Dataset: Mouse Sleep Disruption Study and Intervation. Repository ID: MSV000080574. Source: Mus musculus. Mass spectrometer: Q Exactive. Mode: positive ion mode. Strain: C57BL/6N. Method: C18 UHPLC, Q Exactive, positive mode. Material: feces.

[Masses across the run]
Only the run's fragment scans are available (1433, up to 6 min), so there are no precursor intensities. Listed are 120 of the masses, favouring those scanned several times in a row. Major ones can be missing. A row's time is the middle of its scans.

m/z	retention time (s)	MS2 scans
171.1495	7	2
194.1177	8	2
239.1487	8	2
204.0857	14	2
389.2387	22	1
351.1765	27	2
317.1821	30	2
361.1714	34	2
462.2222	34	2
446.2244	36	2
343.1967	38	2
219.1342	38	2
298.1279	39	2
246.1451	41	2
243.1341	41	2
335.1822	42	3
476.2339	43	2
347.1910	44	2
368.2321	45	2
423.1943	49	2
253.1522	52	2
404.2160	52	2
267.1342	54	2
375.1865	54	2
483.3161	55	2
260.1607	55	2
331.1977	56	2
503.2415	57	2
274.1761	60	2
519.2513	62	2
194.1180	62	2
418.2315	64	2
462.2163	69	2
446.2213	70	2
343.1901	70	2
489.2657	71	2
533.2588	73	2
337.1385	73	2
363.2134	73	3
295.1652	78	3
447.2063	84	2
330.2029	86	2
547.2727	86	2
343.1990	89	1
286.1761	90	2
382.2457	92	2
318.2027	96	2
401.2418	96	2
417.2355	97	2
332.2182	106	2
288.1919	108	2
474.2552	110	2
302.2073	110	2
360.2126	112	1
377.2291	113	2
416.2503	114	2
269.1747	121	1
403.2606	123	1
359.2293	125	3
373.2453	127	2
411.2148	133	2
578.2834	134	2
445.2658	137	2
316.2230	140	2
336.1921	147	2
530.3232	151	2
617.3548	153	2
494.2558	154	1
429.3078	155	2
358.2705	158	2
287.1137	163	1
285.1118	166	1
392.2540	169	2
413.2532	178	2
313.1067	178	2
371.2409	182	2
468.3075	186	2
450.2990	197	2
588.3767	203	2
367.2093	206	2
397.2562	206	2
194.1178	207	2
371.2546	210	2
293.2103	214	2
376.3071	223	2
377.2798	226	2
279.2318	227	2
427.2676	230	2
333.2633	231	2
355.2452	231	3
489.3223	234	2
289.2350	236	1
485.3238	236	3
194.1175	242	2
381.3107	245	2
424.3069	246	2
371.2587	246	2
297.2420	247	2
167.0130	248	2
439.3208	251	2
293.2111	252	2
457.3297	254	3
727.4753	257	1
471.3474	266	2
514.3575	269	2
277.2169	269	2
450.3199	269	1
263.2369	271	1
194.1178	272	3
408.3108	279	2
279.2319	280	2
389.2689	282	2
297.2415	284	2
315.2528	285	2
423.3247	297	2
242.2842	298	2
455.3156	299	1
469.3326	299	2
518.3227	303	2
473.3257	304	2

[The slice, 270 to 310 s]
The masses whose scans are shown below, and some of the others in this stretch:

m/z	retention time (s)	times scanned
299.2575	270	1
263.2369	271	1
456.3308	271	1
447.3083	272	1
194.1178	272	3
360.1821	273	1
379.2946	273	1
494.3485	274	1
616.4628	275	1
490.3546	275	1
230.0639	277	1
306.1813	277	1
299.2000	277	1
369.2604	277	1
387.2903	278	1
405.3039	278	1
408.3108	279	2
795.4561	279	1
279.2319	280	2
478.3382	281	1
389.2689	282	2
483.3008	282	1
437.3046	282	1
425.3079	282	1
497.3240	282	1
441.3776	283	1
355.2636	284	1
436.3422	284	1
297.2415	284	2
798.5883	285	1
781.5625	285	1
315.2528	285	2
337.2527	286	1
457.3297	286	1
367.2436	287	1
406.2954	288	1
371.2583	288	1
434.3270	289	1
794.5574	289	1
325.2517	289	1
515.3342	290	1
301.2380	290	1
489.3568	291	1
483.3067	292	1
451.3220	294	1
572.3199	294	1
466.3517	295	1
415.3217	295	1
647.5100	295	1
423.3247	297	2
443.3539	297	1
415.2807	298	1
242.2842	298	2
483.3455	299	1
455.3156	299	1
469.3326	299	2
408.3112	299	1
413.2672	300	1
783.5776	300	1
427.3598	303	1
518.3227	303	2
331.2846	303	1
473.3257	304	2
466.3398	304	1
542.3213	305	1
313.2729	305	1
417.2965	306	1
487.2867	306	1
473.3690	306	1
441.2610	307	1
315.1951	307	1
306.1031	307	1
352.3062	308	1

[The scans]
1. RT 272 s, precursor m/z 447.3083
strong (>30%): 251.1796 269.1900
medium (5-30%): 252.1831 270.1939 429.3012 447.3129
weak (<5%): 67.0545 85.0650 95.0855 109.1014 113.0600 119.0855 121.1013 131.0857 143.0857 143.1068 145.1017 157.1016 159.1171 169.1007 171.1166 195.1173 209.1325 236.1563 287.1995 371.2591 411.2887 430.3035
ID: Composition C25H44NaO5+; not identified further. Another ion of the same compound would help confirm this.

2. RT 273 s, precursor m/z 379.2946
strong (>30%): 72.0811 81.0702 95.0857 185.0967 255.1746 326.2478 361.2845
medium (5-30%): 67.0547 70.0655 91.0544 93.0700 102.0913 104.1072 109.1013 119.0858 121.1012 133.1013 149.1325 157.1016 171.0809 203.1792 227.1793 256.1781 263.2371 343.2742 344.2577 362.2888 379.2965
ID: Ion C22H39N2O3+, likely [M+H]+ of C22H38N2O3; structure open.
Peak formulas, by exact mass: m/z 67.0547 C5H7+; m/z 70.0655 C4H8N+; m/z 72.0811 C4H10N+; m/z 81.0702 C6H9+; m/z 91.0544 C7H7+; m/z 93.0700 C7H9+; m/z 95.0857 C7H11+; m/z 102.0913 C5H12NO+; m/z 104.1072 C5H14NO+; m/z 109.1013 C8H13+; m/z 119.0858 C9H11+; m/z 121.1012 C9H13+; m/z 133.1013 C10H13+; m/z 149.1325 C11H17+; m/z 157.1016 C12H13+; m/z 171.0809 C12H11O+; m/z 185.0967 C13H13O+; m/z 203.1792 C15H23+; m/z 263.2371 C18H31O+; m/z 326.2478 C22H32NO+; m/z 343.2742 C22H35N2O+; m/z 344.2577 C22H34NO2+; m/z 361.2845 C22H37N2O2+; m/z 379.2965 C22H39N2O3+ (precursor)

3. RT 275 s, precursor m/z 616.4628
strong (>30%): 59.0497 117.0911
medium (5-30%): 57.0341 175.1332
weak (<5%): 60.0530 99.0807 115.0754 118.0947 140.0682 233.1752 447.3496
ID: Likely PPG (10), CC(O)COC(C)COC(C)COC(C)COC(C)COC(C)COC(C)COC(C)COC(C)COC(C)CO (C30H62O11, [M+NH4]+). Likely class: Organooxygen compounds.
Ranked candidates for C30H62O11 [M+NH4]+: 81% PPG (10), CC(O)COC(C)COC(C)COC(C)COC(C)COC(C)COC(C)COC(C)COC(C)COC(C)CO; 6% CC(O)COC(C)COC(C)COC(C)COC(C)COCC(C)OCC(C)OCC(C)OCC(C)OCC(C)O; 13% other
Peak formulas, by exact mass: m/z 57.0341 C3H5O+; m/z 59.0497 C3H7O+; m/z 117.0911 C6H13O2+; m/z 175.1332 C9H19O3+; m/z 233.1752 C12H25O4+

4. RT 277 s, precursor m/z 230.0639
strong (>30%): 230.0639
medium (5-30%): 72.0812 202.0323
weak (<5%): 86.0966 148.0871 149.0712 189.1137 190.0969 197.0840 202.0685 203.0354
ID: Composition C13H12NOS+; not identified further. A better scan would help confirm this.

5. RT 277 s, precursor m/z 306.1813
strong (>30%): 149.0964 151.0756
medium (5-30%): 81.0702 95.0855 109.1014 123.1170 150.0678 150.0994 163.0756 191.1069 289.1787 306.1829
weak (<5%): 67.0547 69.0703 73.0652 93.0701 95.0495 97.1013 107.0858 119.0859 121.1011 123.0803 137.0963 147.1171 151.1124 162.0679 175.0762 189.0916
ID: Best formula C16H23N3O3 as [M+H]+; not identified further.
Peak formulas, by exact mass: m/z 81.0702 C6H9+; m/z 93.0701 C7H9+; m/z 95.0855 C7H11+; m/z 107.0858 C8H11+; m/z 109.1014 C8H13+; m/z 121.1011 C9H13+; m/z 123.1170 C9H15+; m/z 149.0964 C10H13O+; m/z 151.0756 C9H11O2+; m/z 151.1124 C10H15O+; m/z 163.0756 C10H11O2+; m/z 191.1069 C12H15O2+; m/z 306.1829 C16H24N3O3+ (precursor)

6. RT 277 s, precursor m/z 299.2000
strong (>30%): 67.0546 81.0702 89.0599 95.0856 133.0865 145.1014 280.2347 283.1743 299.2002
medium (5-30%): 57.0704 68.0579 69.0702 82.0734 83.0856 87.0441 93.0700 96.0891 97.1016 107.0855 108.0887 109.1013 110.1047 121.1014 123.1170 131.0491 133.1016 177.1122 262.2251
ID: Tentative composition C20H27O2+.
Ranked candidates: 17% CC(C)(O)c1ccc2c(c1)CCC1C(C)(C(=O)O)CCCC21C as [M+H-H2O]+; 12% C=C(C)c1ccc2c(c1)CCC1C(C)(C(=O)O)CCCC21C as [M+H]+; 7% C=CCc1ccc2c(c1)CCC1C(C)(C(=O)O)CCCC21C as [M+H]+; 64% other
Peak formulas, by exact mass: m/z 57.0704 C4H9+; m/z 67.0546 C5H7+; m/z 69.0702 C5H9+; m/z 81.0702 C6H9+; m/z 83.0856 C6H11+; m/z 87.0441 C4H7O2+; m/z 93.0700 C7H9+; m/z 95.0856 C7H11+; m/z 97.1016 C7H13+; m/z 107.0855 C8H11+; m/z 109.1013 C8H13+; m/z 121.1014 C9H13+; m/z 123.1170 C9H15+; m/z 131.0491 C9H7O+; m/z 133.1016 C10H13+; m/z 145.1014 C11H13+; m/z 299.2002 C20H27O2+ (precursor)

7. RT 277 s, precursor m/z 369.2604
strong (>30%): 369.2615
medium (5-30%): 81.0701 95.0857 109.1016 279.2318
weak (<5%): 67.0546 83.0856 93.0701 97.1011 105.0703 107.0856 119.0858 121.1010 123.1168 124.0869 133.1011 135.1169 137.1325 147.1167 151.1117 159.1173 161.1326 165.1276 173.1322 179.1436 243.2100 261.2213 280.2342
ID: Tentative composition C19H38NaO5+. A better scan would help confirm this.
Peak formulas, by exact mass: m/z 67.0546 C5H7+; m/z 81.0701 C6H9+; m/z 83.0856 C6H11+; m/z 93.0701 C7H9+; m/z 95.0857 C7H11+; m/z 97.1011 C7H13+; m/z 105.0703 C8H9+; m/z 107.0856 C8H11+; m/z 109.1016 C8H13+; m/z 119.0858 C9H11+; m/z 121.1010 C9H13+; m/z 123.1168 C9H15+; m/z 133.1011 C10H13+; m/z 135.1169 C10H15+; m/z 137.1325 C10H17+; m/z 147.1167 C11H15+; m/z 151.1117 C10H15O+; m/z 159.1173 C12H15+; m/z 161.1326 C12H17+; m/z 165.1276 C11H17O+; m/z 173.1322 C13H17+; m/z 179.1436 C12H19O+; m/z 261.2213 C18H29O+; m/z 279.2318 C18H31O2+; m/z 369.2615 C19H38NaO5+ (precursor)

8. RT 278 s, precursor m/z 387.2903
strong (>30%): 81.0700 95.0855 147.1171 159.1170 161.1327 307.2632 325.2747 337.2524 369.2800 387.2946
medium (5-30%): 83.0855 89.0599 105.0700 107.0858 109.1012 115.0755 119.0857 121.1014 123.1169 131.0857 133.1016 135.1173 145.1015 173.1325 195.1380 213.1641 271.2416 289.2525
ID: [M+H-2H2O]+ of C25H42O5; probably COC(=O)CCC(C)C1CCC2C3C(O)C(O)C4CC(O)CCC4(C)C3CCC12C or a near isomer. Likely class: Steroids and steroid derivatives.
Ranked candidates: 22% COC(=O)CCC(C)C1CCC2C3C(O)C(O)C4CC(O)CCC4(C)C3CCC12C as [M+H-2H2O]+; 8% COC(=O)CCC(C)C1CCC2C3C(O)CC4(O)CC(O)CCC4(C)C3CCC12C as [M+H-2H2O]+; 4% COC(=O)CCC(C)C1CCC2C3CC(=O)C4CC(O)CCC4(C)C3CCC12C as [M+H-H2O]+; 66% other
Peak formulas, by exact mass: m/z 81.0700 C6H9+; m/z 83.0855 C6H11+; m/z 95.0855 C7H11+; m/z 105.0700 C8H9+; m/z 107.0858 C8H11+; m/z 109.1012 C8H13+; m/z 115.0755 C6H11O2+; m/z 119.0857 C9H11+; m/z 121.1014 C9H13+; m/z 123.1169 C9H15+; m/z 131.0857 C10H11+; m/z 133.1016 C10H13+; m/z 135.1173 C10H15+; m/z 145.1015 C11H13+; m/z 147.1171 C11H15+; m/z 159.1170 C12H15+; m/z 161.1327 C12H17+; m/z 173.1325 C13H17+; m/z 195.1380 C12H19O2+; m/z 213.1641 C16H21+; m/z 271.2416 C20H31+; m/z 289.2525 C20H33O+; m/z 307.2632 C20H35O2+; m/z 337.2524 C24H33O+; m/z 369.2800 C25H37O2+

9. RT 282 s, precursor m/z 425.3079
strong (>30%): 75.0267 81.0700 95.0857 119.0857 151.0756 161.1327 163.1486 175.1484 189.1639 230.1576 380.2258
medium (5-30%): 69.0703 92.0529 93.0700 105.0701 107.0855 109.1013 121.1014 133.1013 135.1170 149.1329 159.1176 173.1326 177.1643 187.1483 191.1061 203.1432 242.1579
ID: Ion C28H41O3+, likely [M+H]+ of C28H40O3; structure open.
Peak formulas, by exact mass: m/z 69.0703 C5H9+; m/z 81.0700 C6H9+; m/z 93.0700 C7H9+; m/z 95.0857 C7H11+; m/z 105.0701 C8H9+; m/z 107.0855 C8H11+; m/z 109.1013 C8H13+; m/z 119.0857 C9H11+; m/z 121.1014 C9H13+; m/z 133.1013 C10H13+; m/z 135.1170 C10H15+; m/z 149.1329 C11H17+; m/z 151.0756 C9H11O2+; m/z 159.1176 C12H15+; m/z 161.1327 C12H17+; m/z 163.1486 C12H19+; m/z 173.1326 C13H17+; m/z 175.1484 C13H19+; m/z 177.1643 C13H21+; m/z 187.1483 C14H19+; m/z 189.1639 C14H21+; m/z 191.1061 C12H15O2+; m/z 203.1432 C14H19O+

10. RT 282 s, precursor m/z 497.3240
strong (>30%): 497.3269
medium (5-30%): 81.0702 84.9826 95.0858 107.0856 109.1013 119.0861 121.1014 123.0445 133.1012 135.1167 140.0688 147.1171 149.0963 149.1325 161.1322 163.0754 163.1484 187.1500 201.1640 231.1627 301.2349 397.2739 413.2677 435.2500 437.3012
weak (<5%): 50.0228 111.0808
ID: Ion C29H46NaO5+, likely [M+Na]+ of C29H46O5; structure open. A better scan would help confirm this.
Peak formulas, by exact mass: m/z 81.0702 C6H9+; m/z 95.0858 C7H11+; m/z 107.0856 C8H11+; m/z 109.1013 C8H13+; m/z 111.0808 C7H11O+; m/z 119.0861 C9H11+; m/z 121.1014 C9H13+; m/z 123.0445 C7H7O2+; m/z 133.1012 C10H13+; m/z 135.1167 C10H15+; m/z 147.1171 C11H15+; m/z 149.0963 C10H13O+; m/z 149.1325 C11H17+; m/z 161.1322 C12H17+; m/z 163.0754 C10H11O2+; m/z 163.1484 C12H19+; m/z 201.1640 C15H21+; m/z 437.3012 C27H42NaO3+; m/z 497.3269 C29H46NaO5+ (precursor)

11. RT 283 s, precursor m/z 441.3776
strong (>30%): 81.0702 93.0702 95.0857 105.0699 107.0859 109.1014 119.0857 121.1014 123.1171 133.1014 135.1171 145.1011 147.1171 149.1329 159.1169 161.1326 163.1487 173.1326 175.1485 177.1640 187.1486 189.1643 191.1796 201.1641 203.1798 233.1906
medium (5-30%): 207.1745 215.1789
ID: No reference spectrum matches. Candidate ion formulas, none certain: C24H49N4O3+ 0.59. Top candidate: [M+H]+ of C24H48N4O3. If C24H49N4O3+: peaks explained: 233.1906 C16H25O+, 215.1789 C16H23+, 207.1745 C14H23O+, 203.1798 C15H23+, 201.1641 C15H21+, 191.1796 C14H23+, 189.1643 C14H21+, 187.1486 C14H19+, 177.1640 C13H21+, 175.1485 C13H19+, 173.1326 C13H17+, 163.1487 C12H19+, 161.1326 C12H17+, 159.1169 C12H15+, 149.1329 C11H17+, 147.1171 C11H15+, 145.1011 C11H13+, 135.1171 C10H15+, 133.1014 C10H13+, 123.1171 C9H15+, 121.1014 C9H13+, 119.0857 C9H11+, 109.1014 C8H13+, 107.0859 C8H11+, 105.0699 C8H9+, 95.0857 C7H11+, 93.0702 C7H9+, 81.0702 C6H9+.

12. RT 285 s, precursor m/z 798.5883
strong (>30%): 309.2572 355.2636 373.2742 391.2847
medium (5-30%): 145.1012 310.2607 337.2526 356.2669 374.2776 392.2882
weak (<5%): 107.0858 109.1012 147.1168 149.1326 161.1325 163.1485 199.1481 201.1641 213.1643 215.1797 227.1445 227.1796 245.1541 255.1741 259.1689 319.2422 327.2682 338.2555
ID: [2M+NH4]+ of C24H38O4; probably 12-Ketolithocholic acid, CC(CCC(=O)O)C1CCC2C3CCC4CC(O)CCC4(C)C3CC(=O)C12C or a near isomer. Likely class: Steroids and steroid derivatives. Another ion of the same compound would help confirm this.
Peak formulas, by exact mass: m/z 145.1012 C11H13+; m/z 149.1326 C11H17+; m/z 215.1797 C16H23+; m/z 309.2572 C23H33+; m/z 319.2422 C24H31+; m/z 337.2526 C24H33O+; m/z 355.2636 C24H35O2+; m/z 373.2742 C24H37O3+; m/z 391.2847 C24H39O4+

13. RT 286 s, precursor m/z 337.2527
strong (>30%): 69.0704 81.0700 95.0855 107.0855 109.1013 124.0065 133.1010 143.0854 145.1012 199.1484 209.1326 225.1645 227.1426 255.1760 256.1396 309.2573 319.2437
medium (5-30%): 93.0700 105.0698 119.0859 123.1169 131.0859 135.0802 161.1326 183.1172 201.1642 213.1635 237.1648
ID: Composition C24H33O+; not identified further.
Peak formulas, by exact mass: m/z 69.0704 C5H9+; m/z 81.0700 C6H9+; m/z 93.0700 C7H9+; m/z 95.0855 C7H11+; m/z 105.0698 C8H9+; m/z 107.0855 C8H11+; m/z 109.1013 C8H13+; m/z 119.0859 C9H11+; m/z 123.1169 C9H15+; m/z 131.0859 C10H11+; m/z 133.1010 C10H13+; m/z 135.0802 C9H11O+; m/z 143.0854 C11H11+; m/z 145.1012 C11H13+; m/z 161.1326 C12H17+; m/z 183.1172 C14H15+; m/z 199.1484 C15H19+; m/z 201.1642 C15H21+; m/z 209.1326 C16H17+; m/z 213.1635 C16H21+; m/z 225.1645 C17H21+; m/z 227.1426 C16H19O+; m/z 237.1648 C18H21+; m/z 255.1760 C18H23O+; m/z 309.2573 C23H33+; m/z 319.2437 C24H31+

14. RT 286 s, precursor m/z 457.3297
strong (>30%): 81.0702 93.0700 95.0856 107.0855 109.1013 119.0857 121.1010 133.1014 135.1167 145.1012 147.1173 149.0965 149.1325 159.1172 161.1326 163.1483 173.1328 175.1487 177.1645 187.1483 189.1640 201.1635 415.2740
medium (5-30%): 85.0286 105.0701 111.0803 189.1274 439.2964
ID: Composition C29H45O4+; not identified further.
Peak formulas, by exact mass: m/z 81.0702 C6H9+; m/z 85.0286 C4H5O2+; m/z 93.0700 C7H9+; m/z 95.0856 C7H11+; m/z 105.0701 C8H9+; m/z 107.0855 C8H11+; m/z 109.1013 C8H13+; m/z 111.0803 C7H11O+; m/z 119.0857 C9H11+; m/z 121.1010 C9H13+; m/z 133.1014 C10H13+; m/z 135.1167 C10H15+; m/z 145.1012 C11H13+; m/z 147.1173 C11H15+; m/z 149.0965 C10H13O+; m/z 149.1325 C11H17+; m/z 159.1172 C12H15+; m/z 161.1326 C12H17+; m/z 163.1483 C12H19+; m/z 173.1328 C13H17+; m/z 175.1487 C13H19+; m/z 177.1645 C13H21+; m/z 187.1483 C14H19+; m/z 189.1274 C13H17O+; m/z 189.1640 C14H21+; m/z 201.1635 C15H21+

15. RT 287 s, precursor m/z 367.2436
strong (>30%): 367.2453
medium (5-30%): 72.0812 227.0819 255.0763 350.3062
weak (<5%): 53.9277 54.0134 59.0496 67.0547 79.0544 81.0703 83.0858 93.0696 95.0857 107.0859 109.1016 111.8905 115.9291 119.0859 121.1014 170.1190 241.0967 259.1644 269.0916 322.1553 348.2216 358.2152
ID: Tentative composition C19H36NaO5+. A better scan would help confirm this.

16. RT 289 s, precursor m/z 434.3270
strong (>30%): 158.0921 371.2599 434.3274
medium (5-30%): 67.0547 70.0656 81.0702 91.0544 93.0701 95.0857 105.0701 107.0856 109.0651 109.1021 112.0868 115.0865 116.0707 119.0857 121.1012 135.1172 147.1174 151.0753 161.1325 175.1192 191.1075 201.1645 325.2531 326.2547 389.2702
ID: Composition C26H44NO4+; not identified further. A better scan would help confirm this.
Peak formulas, by exact mass: m/z 67.0547 C5H7+; m/z 81.0702 C6H9+; m/z 91.0544 C7H7+; m/z 93.0701 C7H9+; m/z 95.0857 C7H11+; m/z 105.0701 C8H9+; m/z 107.0856 C8H11+; m/z 109.0651 C7H9O+; m/z 109.1021 C8H13+; m/z 119.0857 C9H11+; m/z 121.1012 C9H13+; m/z 135.1172 C10H15+; m/z 147.1174 C11H15+; m/z 151.0753 C9H11O2+; m/z 161.1325 C12H17+; m/z 191.1075 C12H15O2+; m/z 201.1645 C15H21+; m/z 325.2531 C23H33O+; m/z 371.2599 C24H35O3+; m/z 389.2702 C24H37O4+; m/z 434.3274 C26H44NO4+ (precursor)

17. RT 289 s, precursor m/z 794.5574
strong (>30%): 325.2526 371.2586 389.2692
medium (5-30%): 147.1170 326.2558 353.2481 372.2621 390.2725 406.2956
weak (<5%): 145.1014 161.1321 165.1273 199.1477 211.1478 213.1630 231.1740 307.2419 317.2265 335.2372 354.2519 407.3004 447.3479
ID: Composition C48H76NO8+; not identified further. Another ion of the same compound would help confirm this.
Peak formulas, by exact mass: m/z 145.1014 C11H13+; m/z 147.1170 C11H15+; m/z 307.2419 C23H31+; m/z 325.2526 C23H33O+; m/z 335.2372 C24H31O+; m/z 353.2481 C24H33O2+; m/z 371.2586 C24H35O3+; m/z 389.2692 C24H37O4+; m/z 406.2956 C24H40NO4+

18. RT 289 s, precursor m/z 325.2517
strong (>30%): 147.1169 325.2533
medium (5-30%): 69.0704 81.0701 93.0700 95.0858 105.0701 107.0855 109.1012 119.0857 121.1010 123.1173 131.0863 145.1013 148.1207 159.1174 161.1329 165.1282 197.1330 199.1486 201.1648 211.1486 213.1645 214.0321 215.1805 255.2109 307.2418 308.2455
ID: Composition C23H33O+; not identified further.
Peak formulas, by exact mass: m/z 69.0704 C5H9+; m/z 81.0701 C6H9+; m/z 93.0700 C7H9+; m/z 95.0858 C7H11+; m/z 105.0701 C8H9+; m/z 107.0855 C8H11+; m/z 109.1012 C8H13+; m/z 119.0857 C9H11+; m/z 121.1010 C9H13+; m/z 123.1173 C9H15+; m/z 131.0863 C10H11+; m/z 145.1013 C11H13+; m/z 147.1169 C11H15+; m/z 159.1174 C12H15+; m/z 161.1329 C12H17+; m/z 165.1282 C11H17O+; m/z 197.1330 C15H17+; m/z 199.1486 C15H19+; m/z 201.1648 C15H21+; m/z 211.1486 C16H19+; m/z 213.1645 C16H21+; m/z 215.1805 C16H23+; m/z 255.2109 C19H27+; m/z 307.2418 C23H31+; m/z 325.2533 C23H33O+ (precursor)

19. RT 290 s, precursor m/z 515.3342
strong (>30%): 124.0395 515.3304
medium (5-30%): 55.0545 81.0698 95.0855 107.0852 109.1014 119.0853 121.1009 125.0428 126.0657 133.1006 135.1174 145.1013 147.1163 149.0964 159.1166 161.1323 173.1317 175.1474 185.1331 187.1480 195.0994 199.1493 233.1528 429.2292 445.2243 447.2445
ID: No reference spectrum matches. Candidate ion formulas, none certain: C27H43N6O4+ 0.08. Small ions: 161.1323 C12H17+, 159.1166 C12H15+, 147.1163 C11H15+, 145.1013 C11H13+, 135.1174 C10H15+, 133.1006 C10H13+, 126.0657 C5H8N3O+, 121.1009 C9H13+, 119.0853 C9H11+, 109.1014 C8H13+, 107.0852 C8H11+, 95.0855 C7H11+, 81.0698 C6H9+, 55.0545 C4H7+.

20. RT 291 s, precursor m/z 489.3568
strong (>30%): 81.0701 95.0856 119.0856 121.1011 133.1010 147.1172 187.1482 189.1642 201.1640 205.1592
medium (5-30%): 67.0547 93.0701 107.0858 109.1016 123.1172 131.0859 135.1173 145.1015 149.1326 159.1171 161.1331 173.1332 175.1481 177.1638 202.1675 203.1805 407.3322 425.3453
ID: Ion C30H49O5+, likely [M+H]+ of C30H48O5; structure open. Likely class: Prenol lipids.
Ranked candidates for C30H48O5 [M+H]+: 11% euscaphic acid, CC1CCC2(C(=O)O)CCC3(C)C(=CCC4C5(C)CC(O)C(O)C(C)(C)C5CCC43C)C2C1(C)O; 9% Asiatic Acid, CC1CCC2(C(=O)O)CCC3(C)C(=CCC4C5(C)CC(O)C(O)C(C)(CO)C5CCC43C)C2C1C; 5% CC1CC(C(=O)O)C2CCC3(C)C(=CCC4C5(C)CC(O)C(O)C(C)(CO)C5CCC43C)C2C1C; 3% CC1CCC2(C(=O)O)CCC3(C)C(=CCC4C5(C)CCC(O)(O)C(C)(CO)C5CCC43C)C2C1C; 3% arjunic acid, CC1(C)CCC2(C(=O)O)CCC3(C)C(=CCC4C5(C)CC(O)C(O)C(C)(C)C5CCC43C)C2C1O; 69% other
Peak formulas, by exact mass: m/z 67.0547 C5H7+; m/z 81.0701 C6H9+; m/z 93.0701 C7H9+; m/z 95.0856 C7H11+; m/z 107.0858 C8H11+; m/z 109.1016 C8H13+; m/z 119.0856 C9H11+; m/z 121.1011 C9H13+; m/z 123.1172 C9H15+; m/z 131.0859 C10H11+; m/z 133.1010 C10H13+; m/z 135.1173 C10H15+; m/z 145.1015 C11H13+; m/z 147.1172 C11H15+; m/z 149.1326 C11H17+; m/z 159.1171 C12H15+; m/z 161.1331 C12H17+; m/z 173.1332 C13H17+; m/z 175.1481 C13H19+; m/z 177.1638 C13H21+; m/z 187.1482 C14H19+; m/z 189.1642 C14H21+; m/z 201.1640 C15H21+; m/z 203.1805 C15H23+; m/z 205.1592 C14H21O+; m/z 407.3322 C29H43O+

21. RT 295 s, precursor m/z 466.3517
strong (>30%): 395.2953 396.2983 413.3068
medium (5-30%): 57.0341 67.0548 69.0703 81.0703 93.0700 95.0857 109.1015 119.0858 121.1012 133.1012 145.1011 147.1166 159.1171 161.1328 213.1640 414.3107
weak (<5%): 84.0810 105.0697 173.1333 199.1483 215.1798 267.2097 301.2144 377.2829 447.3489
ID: Ion C27H48NO5+, likely [M+NH4]+ of C27H44O5; structure open. Likely class: Steroids and steroid derivatives.
Ranked candidates for C27H44O5 [M+NH4]+: 16% CC(=CCCC(C)C1CCC2C3C(O)CC4CC(O)CCC4(C)C3CC(O)C12C)C(=O)O; 7% C=CCC1C(O)C2C(CC(O)C3(C)C(C(C)CCC(=O)O)CCC23)C2(C)CCC(O)CC12; 77% other
Peak formulas, by exact mass: m/z 57.0341 C3H5O+; m/z 67.0548 C5H7+; m/z 69.0703 C5H9+; m/z 81.0703 C6H9+; m/z 93.0700 C7H9+; m/z 95.0857 C7H11+; m/z 105.0697 C8H9+; m/z 109.1015 C8H13+; m/z 119.0858 C9H11+; m/z 121.1012 C9H13+; m/z 133.1012 C10H13+; m/z 145.1011 C11H13+; m/z 147.1166 C11H15+; m/z 159.1171 C12H15+; m/z 161.1328 C12H17+; m/z 173.1333 C13H17+; m/z 199.1483 C15H19+; m/z 213.1640 C16H21+; m/z 395.2953 C27H39O2+; m/z 413.3068 C27H41O3+

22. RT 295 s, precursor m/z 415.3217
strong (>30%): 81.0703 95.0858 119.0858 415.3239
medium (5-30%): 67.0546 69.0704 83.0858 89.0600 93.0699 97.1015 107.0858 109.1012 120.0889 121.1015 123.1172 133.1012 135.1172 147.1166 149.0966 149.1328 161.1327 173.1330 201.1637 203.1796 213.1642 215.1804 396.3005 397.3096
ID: Level 3: related to the [M+H-H2O]+ ion of 24-oxocholesterol (LMST01010133), CC(C)C(=O)CCC(C)C1CCC2C3CC=C4CC(O)CCC4(C)C3CCC12C, with +O2 (+31.9898 Da). (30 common, 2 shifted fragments) That gives C27H43O3+. The formula is firmer than the structure.
Peak formulas, by exact mass: m/z 67.0546 C5H7+; m/z 69.0704 C5H9+; m/z 81.0703 C6H9+; m/z 83.0858 C6H11+; m/z 93.0699 C7H9+; m/z 95.0858 C7H11+; m/z 107.0858 C8H11+; m/z 109.1012 C8H13+; m/z 119.0858 C9H11+; m/z 121.1015 C9H13+; m/z 123.1172 C9H15+; m/z 133.1012 C10H13+; m/z 135.1172 C10H15+; m/z 147.1166 C11H15+; m/z 149.1328 C11H17+; m/z 161.1327 C12H17+; m/z 173.1330 C13H17+; m/z 201.1637 C15H21+; m/z 203.1796 C15H23+; m/z 213.1642 C16H21+; m/z 215.1804 C16H23+; m/z 397.3096 C27H41O2+; m/z 415.3239 C27H43O3+ (precursor)

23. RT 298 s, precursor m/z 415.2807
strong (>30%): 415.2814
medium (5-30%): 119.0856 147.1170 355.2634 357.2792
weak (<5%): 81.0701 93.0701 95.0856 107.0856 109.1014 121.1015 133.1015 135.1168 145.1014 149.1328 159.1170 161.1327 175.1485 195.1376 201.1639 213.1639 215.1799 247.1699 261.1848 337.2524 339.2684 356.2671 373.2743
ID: Composition C24H40NaO4+; not identified further. Likely class: Steroids and steroid derivatives.
Peak formulas, by exact mass: m/z 81.0701 C6H9+; m/z 93.0701 C7H9+; m/z 95.0856 C7H11+; m/z 107.0856 C8H11+; m/z 109.1014 C8H13+; m/z 119.0856 C9H11+; m/z 121.1015 C9H13+; m/z 133.1015 C10H13+; m/z 135.1168 C10H15+; m/z 145.1014 C11H13+; m/z 147.1170 C11H15+; m/z 149.1328 C11H17+; m/z 159.1170 C12H15+; m/z 161.1327 C12H17+; m/z 175.1485 C13H19+; m/z 195.1376 C12H19O2+; m/z 201.1639 C15H21+; m/z 213.1639 C16H21+; m/z 215.1799 C16H23+; m/z 247.1699 C16H23O2+; m/z 261.1848 C17H25O2+; m/z 357.2792 C24H37O2+; m/z 373.2743 C24H37O3+; m/z 415.2814 C24H40NaO4+ (precursor)

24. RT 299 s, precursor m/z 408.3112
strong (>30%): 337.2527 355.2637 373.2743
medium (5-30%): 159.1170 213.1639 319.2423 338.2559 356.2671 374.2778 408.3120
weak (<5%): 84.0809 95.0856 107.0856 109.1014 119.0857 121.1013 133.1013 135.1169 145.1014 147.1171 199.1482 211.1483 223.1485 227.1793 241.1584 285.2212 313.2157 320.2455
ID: [M+NH4]+ of C24H38O4; a weak lead is 7alpha-hydroxy-3-oxo-5beta-cholan-24-oate, CC(CCC(=O)O)C1CCC2C3C(O)CC4CC(=O)CCC4(C)C3CCC12C or something close to it. Likely class: Steroids and steroid derivatives.
Ranked candidates for C24H38O4 [M+NH4]+: 41% 7alpha-hydroxy-3-oxo-5beta-cholan-24-oate, CC(CCC(=O)O)C1CCC2C3C(O)CC4CC(=O)CCC4(C)C3CCC12C; 24% 12alpha-hydroxy-3-oxo-5beta-cholan-24-oate, CC(CCC(=O)O)C1CCC2C3CCC4CC(=O)CCC4(C)C3CC(O)C12C; 6% 3beta-Hydroxy-11-oxo-5beta-cholan-24-oic Acid, CC(CCC(=O)O)C1CCC2C3CCC4CC(O)CCC4(C)C3C(=O)CC12C; 5% CC(CCC(=O)O)C1CCC2C3CC(=O)C4CC(O)CCC4(C)C3CCC12C; 24% other
Peak formulas, by exact mass: m/z 121.1013 C9H13+; m/z 147.1171 C11H15+; m/z 159.1170 C12H15+; m/z 213.1639 C16H21+; m/z 319.2423 C24H31+; m/z 337.2527 C24H33O+; m/z 355.2637 C24H35O2+; m/z 373.2743 C24H37O3+; m/z 408.3120 C24H42NO4+ (precursor)

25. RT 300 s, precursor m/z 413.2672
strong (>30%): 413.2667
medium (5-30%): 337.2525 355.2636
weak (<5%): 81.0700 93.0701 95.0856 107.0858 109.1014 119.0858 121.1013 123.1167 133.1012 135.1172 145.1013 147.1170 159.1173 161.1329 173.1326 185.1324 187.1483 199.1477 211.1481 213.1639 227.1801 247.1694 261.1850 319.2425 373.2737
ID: Appears at about the same time as scan 24, and the two masses fit one molecule, C24H38O4, as [M+NH4]+ there and [M+Na]+ here. The ion is then C24H38NaO4+.
Peak formulas, by exact mass: m/z 81.0700 C6H9+; m/z 93.0701 C7H9+; m/z 95.0856 C7H11+; m/z 107.0858 C8H11+; m/z 109.1014 C8H13+; m/z 119.0858 C9H11+; m/z 121.1013 C9H13+; m/z 123.1167 C9H15+; m/z 133.1012 C10H13+; m/z 135.1172 C10H15+; m/z 145.1013 C11H13+; m/z 147.1170 C11H15+; m/z 159.1173 C12H15+; m/z 161.1329 C12H17+; m/z 173.1326 C13H17+; m/z 185.1324 C14H17+; m/z 187.1483 C14H19+; m/z 199.1477 C15H19+; m/z 211.1481 C16H19+; m/z 213.1639 C16H21+; m/z 227.1801 C17H23+; m/z 247.1694 C16H23O2+; m/z 261.1850 C17H25O2+; m/z 319.2425 C24H31+; m/z 355.2636 C24H35O2+; m/z 413.2667 C24H38NaO4+ (precursor)

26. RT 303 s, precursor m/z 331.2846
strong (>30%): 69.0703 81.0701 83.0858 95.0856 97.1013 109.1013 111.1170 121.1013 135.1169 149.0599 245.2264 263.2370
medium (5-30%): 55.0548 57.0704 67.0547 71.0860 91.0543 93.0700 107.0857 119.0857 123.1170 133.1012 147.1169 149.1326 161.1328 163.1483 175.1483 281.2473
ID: Level 3: related to the [M+H]+ ion of Methyl 12-hydroxyoctadecanoate, CCCCCCC(O)CCCCCCCCCCC(=O)OC, with +O (+15.9949 Da). 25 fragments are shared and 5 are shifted. Likely C19H38O4, observed as [M+H]+. The formula is firmer than the structure.
Peak formulas, by exact mass: m/z 55.0548 C4H7+; m/z 57.0704 C4H9+; m/z 67.0547 C5H7+; m/z 69.0703 C5H9+; m/z 71.0860 C5H11+; m/z 81.0701 C6H9+; m/z 83.0858 C6H11+; m/z 93.0700 C7H9+; m/z 95.0856 C7H11+; m/z 97.1013 C7H13+; m/z 107.0857 C8H11+; m/z 109.1013 C8H13+; m/z 111.1170 C8H15+; m/z 121.1013 C9H13+; m/z 123.1170 C9H15+; m/z 135.1169 C10H15+; m/z 149.1326 C11H17+; m/z 163.1483 C12H19+; m/z 263.2370 C18H31O+; m/z 281.2473 C18H33O2+

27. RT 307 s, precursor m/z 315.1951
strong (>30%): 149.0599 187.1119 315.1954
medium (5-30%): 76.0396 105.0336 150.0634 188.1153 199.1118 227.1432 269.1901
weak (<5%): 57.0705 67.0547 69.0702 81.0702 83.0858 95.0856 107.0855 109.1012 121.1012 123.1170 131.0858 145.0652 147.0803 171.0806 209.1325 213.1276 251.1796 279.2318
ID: [M+H]+ of C20H26O3. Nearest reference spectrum 1,4a-dimethyl-9-oxo-7-propan-2-yl-3,4,10,10a-tetrahydro-2H-phenanthrene-1-carboxylic acid, CC(C)c1ccc2c(c1)C(=O)CC1C(C)(C(=O)O)CCCC21C; the fit is partial, so an isomer is as likely. (Prenol lipids).
Peak formulas, by exact mass: m/z 107.0855 C8H11+; m/z 131.0858 C10H11+; m/z 145.0652 C10H9O+; m/z 147.0803 C10H11O+; m/z 171.0806 C12H11O+; m/z 187.1119 C13H15O+; m/z 199.1118 C14H15O+; m/z 209.1325 C16H17+; m/z 213.1276 C15H17O+; m/z 227.1432 C16H19O+; m/z 251.1796 C19H23+; m/z 269.1901 C19H25O+; m/z 315.1954 C20H27O3+ (precursor)

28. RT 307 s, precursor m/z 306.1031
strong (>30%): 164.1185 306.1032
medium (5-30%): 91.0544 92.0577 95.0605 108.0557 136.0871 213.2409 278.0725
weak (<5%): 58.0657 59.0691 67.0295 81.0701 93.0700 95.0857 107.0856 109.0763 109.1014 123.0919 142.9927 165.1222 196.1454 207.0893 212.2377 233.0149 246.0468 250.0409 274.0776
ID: [M+H]+ of C11H20N3O3PS; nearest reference CCN(CC)c1nc(C)cc(OP(=S)(OC)OC)n1, or a close isomer. (Organic acids and derivatives > Organic thiophosphoric acids and derivatives).
Peak formulas, by exact mass: m/z 67.0295 C3H3N2+; m/z 95.0605 C5H7N2+; m/z 108.0557 C5H6N3+; m/z 109.0763 C6H9N2+; m/z 123.0919 C7H11N2+; m/z 136.0871 C7H10N3+; m/z 142.9927 C2H8O3PS+; m/z 164.1185 C9H14N3+; m/z 207.0893 C7H16N2O3P+; m/z 278.0725 C9H17N3O3PS+; m/z 306.1032 C11H21N3O3PS+ (precursor)

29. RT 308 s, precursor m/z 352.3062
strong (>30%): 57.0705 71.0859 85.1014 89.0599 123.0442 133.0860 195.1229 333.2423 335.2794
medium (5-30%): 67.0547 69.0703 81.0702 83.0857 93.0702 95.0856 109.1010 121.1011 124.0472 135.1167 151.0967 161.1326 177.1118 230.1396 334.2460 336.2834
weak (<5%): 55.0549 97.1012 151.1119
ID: Ion C18H42NO5+, likely [M+NH4]+ of C18H38O5; structure open. Likely class: Organooxygen compounds.
Ranked candidates for C18H38O5 [M+NH4]+: 49% 2-[2-[2-(2-decoxyethoxy)ethoxy]ethoxy]ethanol, CCCCCCCCCCOCCOCCOCCOCCO; 6% 2-[2-[2-[2-(8-methylnonoxy)ethoxy]ethoxy]ethoxy]ethanol, CC(C)CCCCCCCOCCOCCOCCOCCO; 5% 2-[2-[2-[2-(3-methylnonoxy)ethoxy]ethoxy]ethoxy]ethanol, CCCCCCC(C)CCOCCOCCOCCOCCO; 3% 2-[2-[2-[2-(7-methylnonoxy)ethoxy]ethoxy]ethoxy]ethanol, CCC(C)CCCCCCOCCOCCOCCOCCO; 37% other
Peak formulas, by exact mass: m/z 57.0705 C4H9+; m/z 67.0547 C5H7+; m/z 69.0703 C5H9+; m/z 71.0859 C5H11+; m/z 81.0702 C6H9+; m/z 83.0857 C6H11+; m/z 85.1014 C6H13+; m/z 93.0702 C7H9+; m/z 95.0856 C7H11+; m/z 109.1010 C8H13+; m/z 121.1011 C9H13+; m/z 135.1167 C10H15+; m/z 151.0967 C6H15O4+; m/z 161.1326 C12H17+; m/z 195.1229 C8H19O5+; m/z 335.2794 C18H39O5+

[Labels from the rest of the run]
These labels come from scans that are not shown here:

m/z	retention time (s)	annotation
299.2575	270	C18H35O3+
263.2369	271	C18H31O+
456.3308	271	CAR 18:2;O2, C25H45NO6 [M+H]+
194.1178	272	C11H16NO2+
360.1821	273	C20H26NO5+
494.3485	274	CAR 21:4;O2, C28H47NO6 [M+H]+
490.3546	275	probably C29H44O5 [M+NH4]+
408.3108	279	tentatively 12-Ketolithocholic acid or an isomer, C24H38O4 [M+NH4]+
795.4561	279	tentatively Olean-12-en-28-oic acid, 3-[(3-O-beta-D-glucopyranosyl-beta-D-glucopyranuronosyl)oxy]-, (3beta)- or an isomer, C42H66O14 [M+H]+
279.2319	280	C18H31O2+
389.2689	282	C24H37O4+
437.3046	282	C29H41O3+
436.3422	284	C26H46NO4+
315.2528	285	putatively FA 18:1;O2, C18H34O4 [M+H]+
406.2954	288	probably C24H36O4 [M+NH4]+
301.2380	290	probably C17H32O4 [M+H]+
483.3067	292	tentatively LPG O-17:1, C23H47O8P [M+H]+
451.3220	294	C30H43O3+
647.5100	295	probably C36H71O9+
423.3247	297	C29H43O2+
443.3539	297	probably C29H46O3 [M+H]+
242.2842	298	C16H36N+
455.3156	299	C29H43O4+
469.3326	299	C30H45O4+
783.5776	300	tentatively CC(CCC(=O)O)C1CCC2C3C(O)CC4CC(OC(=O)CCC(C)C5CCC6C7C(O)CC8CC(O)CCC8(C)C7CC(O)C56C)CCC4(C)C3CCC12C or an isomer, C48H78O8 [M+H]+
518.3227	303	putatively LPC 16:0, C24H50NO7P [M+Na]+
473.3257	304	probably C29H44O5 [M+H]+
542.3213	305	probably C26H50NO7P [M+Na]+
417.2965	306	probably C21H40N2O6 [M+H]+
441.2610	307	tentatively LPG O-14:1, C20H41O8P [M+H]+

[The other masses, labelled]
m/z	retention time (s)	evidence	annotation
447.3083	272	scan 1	probably C25H44NaO5+
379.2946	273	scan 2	probably C22H38N2O3 [M+H]+
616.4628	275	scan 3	likely PPG (10), C30H62O11 [M+NH4]+, usually a lab contaminant
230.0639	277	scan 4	probably C13H12NOS+
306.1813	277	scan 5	probably C16H23N3O3 [M+H]+
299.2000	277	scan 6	tentatively C20H27O2+
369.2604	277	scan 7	tentatively C19H38NaO5+
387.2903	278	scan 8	likely COC(=O)CCC(C)C1CCC2C3C(O)C(O)C4CC(O)CCC4(C)C3CCC12C or an isomer, C25H42O5 [M+H-2H2O]+
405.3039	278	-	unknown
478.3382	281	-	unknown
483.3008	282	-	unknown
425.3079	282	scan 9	probably C28H40O3 [M+H]+
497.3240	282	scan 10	probably C29H46O5 [M+Na]+
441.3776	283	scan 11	unknown
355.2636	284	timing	probably [M+H-2H2O]+ of the molecule that gives 798.5883 (likely 12-Ketolithocholic acid or an isomer)
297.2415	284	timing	probably [M+H-H2O]+ of the molecule that gives 315.2528 (putatively FA 18:1;O2)
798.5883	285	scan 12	likely 12-Ketolithocholic acid or an isomer, C24H38O4 [2M+NH4]+
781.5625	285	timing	probably [2M+H]+ of the molecule that gives 798.5883 (likely 12-Ketolithocholic acid or an isomer)
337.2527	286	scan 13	C24H33O+
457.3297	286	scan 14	C29H45O4+
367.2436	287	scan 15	tentatively C19H36NaO5+
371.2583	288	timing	probably [M+H-H2O]+ of the molecule that gives 406.2954 (C24H36O4)
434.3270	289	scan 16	probably C26H44NO4+
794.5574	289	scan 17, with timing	probably [2M+NH4]+ of the molecule that gives 406.2954 (C24H36O4)
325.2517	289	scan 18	C23H33O+
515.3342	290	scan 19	unknown
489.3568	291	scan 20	probably C30H48O5 [M+H]+
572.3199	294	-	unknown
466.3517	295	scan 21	probably C27H44O5 [M+NH4]+
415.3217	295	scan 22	C27H43O3+
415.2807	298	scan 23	C24H40NaO4+
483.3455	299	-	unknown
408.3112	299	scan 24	tentatively 7alpha-hydroxy-3-oxo-5beta-cholan-24-oate or an isomer, C24H38O4 [M+NH4]+
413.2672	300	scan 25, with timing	probably [M+Na]+ of the molecule that gives 408.3112 (tentatively 7alpha-hydroxy-3-oxo-5beta-cholan-24-oate or an isomer)
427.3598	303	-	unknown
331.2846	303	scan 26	probably C19H38O4 [M+H]+
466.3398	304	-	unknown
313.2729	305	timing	probably [M+H-H2O]+ of the molecule that gives 331.2846 (C19H38O4)
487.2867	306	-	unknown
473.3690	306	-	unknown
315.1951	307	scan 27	tentatively 1,4a-dimethyl-9-oxo-7-propan-2-yl-3,4,10,10a-tetrahydro-2H-phenanthrene-1-carboxylic acid or an isomer, C20H26O3 [M+H]+
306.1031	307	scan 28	tentatively CCN(CC)c1nc(C)cc(OP(=S)(OC)OC)n1 or an isomer, C11H20N3O3PS [M+H]+
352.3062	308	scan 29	probably C18H38O5 [M+NH4]+

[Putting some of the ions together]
- At 285 s, 3 masses probably come from one molecule, likely 12-Ketolithocholic acid or an isomer (C24H38O4): 798.5883 [2M+NH4]+, 355.2636 [M+H-2H2O]+ and 781.5625 [2M+H]+.
- At 285 s, 2 masses probably come from one molecule, putatively FA 18:1;O2 (C18H34O4): 315.2528 [M+H]+ and 297.2415 [M+H-H2O]+.
- At 288 s, 3 masses probably come from one molecule, C24H36O4: 406.2954 [M+NH4]+, 371.2583 [M+H-H2O]+ and 794.5574 [2M+NH4]+.
- At 299 s, 2 masses probably come from one molecule, tentatively 7alpha-hydroxy-3-oxo-5beta-cholan-24-oate or an isomer (C24H38O4): 408.3112 [M+NH4]+ and 413.2672 [M+Na]+.
- At 303 s, 2 masses probably come from one molecule, C19H38O4: 331.2846 [M+H]+ and 313.2729 [M+H-H2O]+.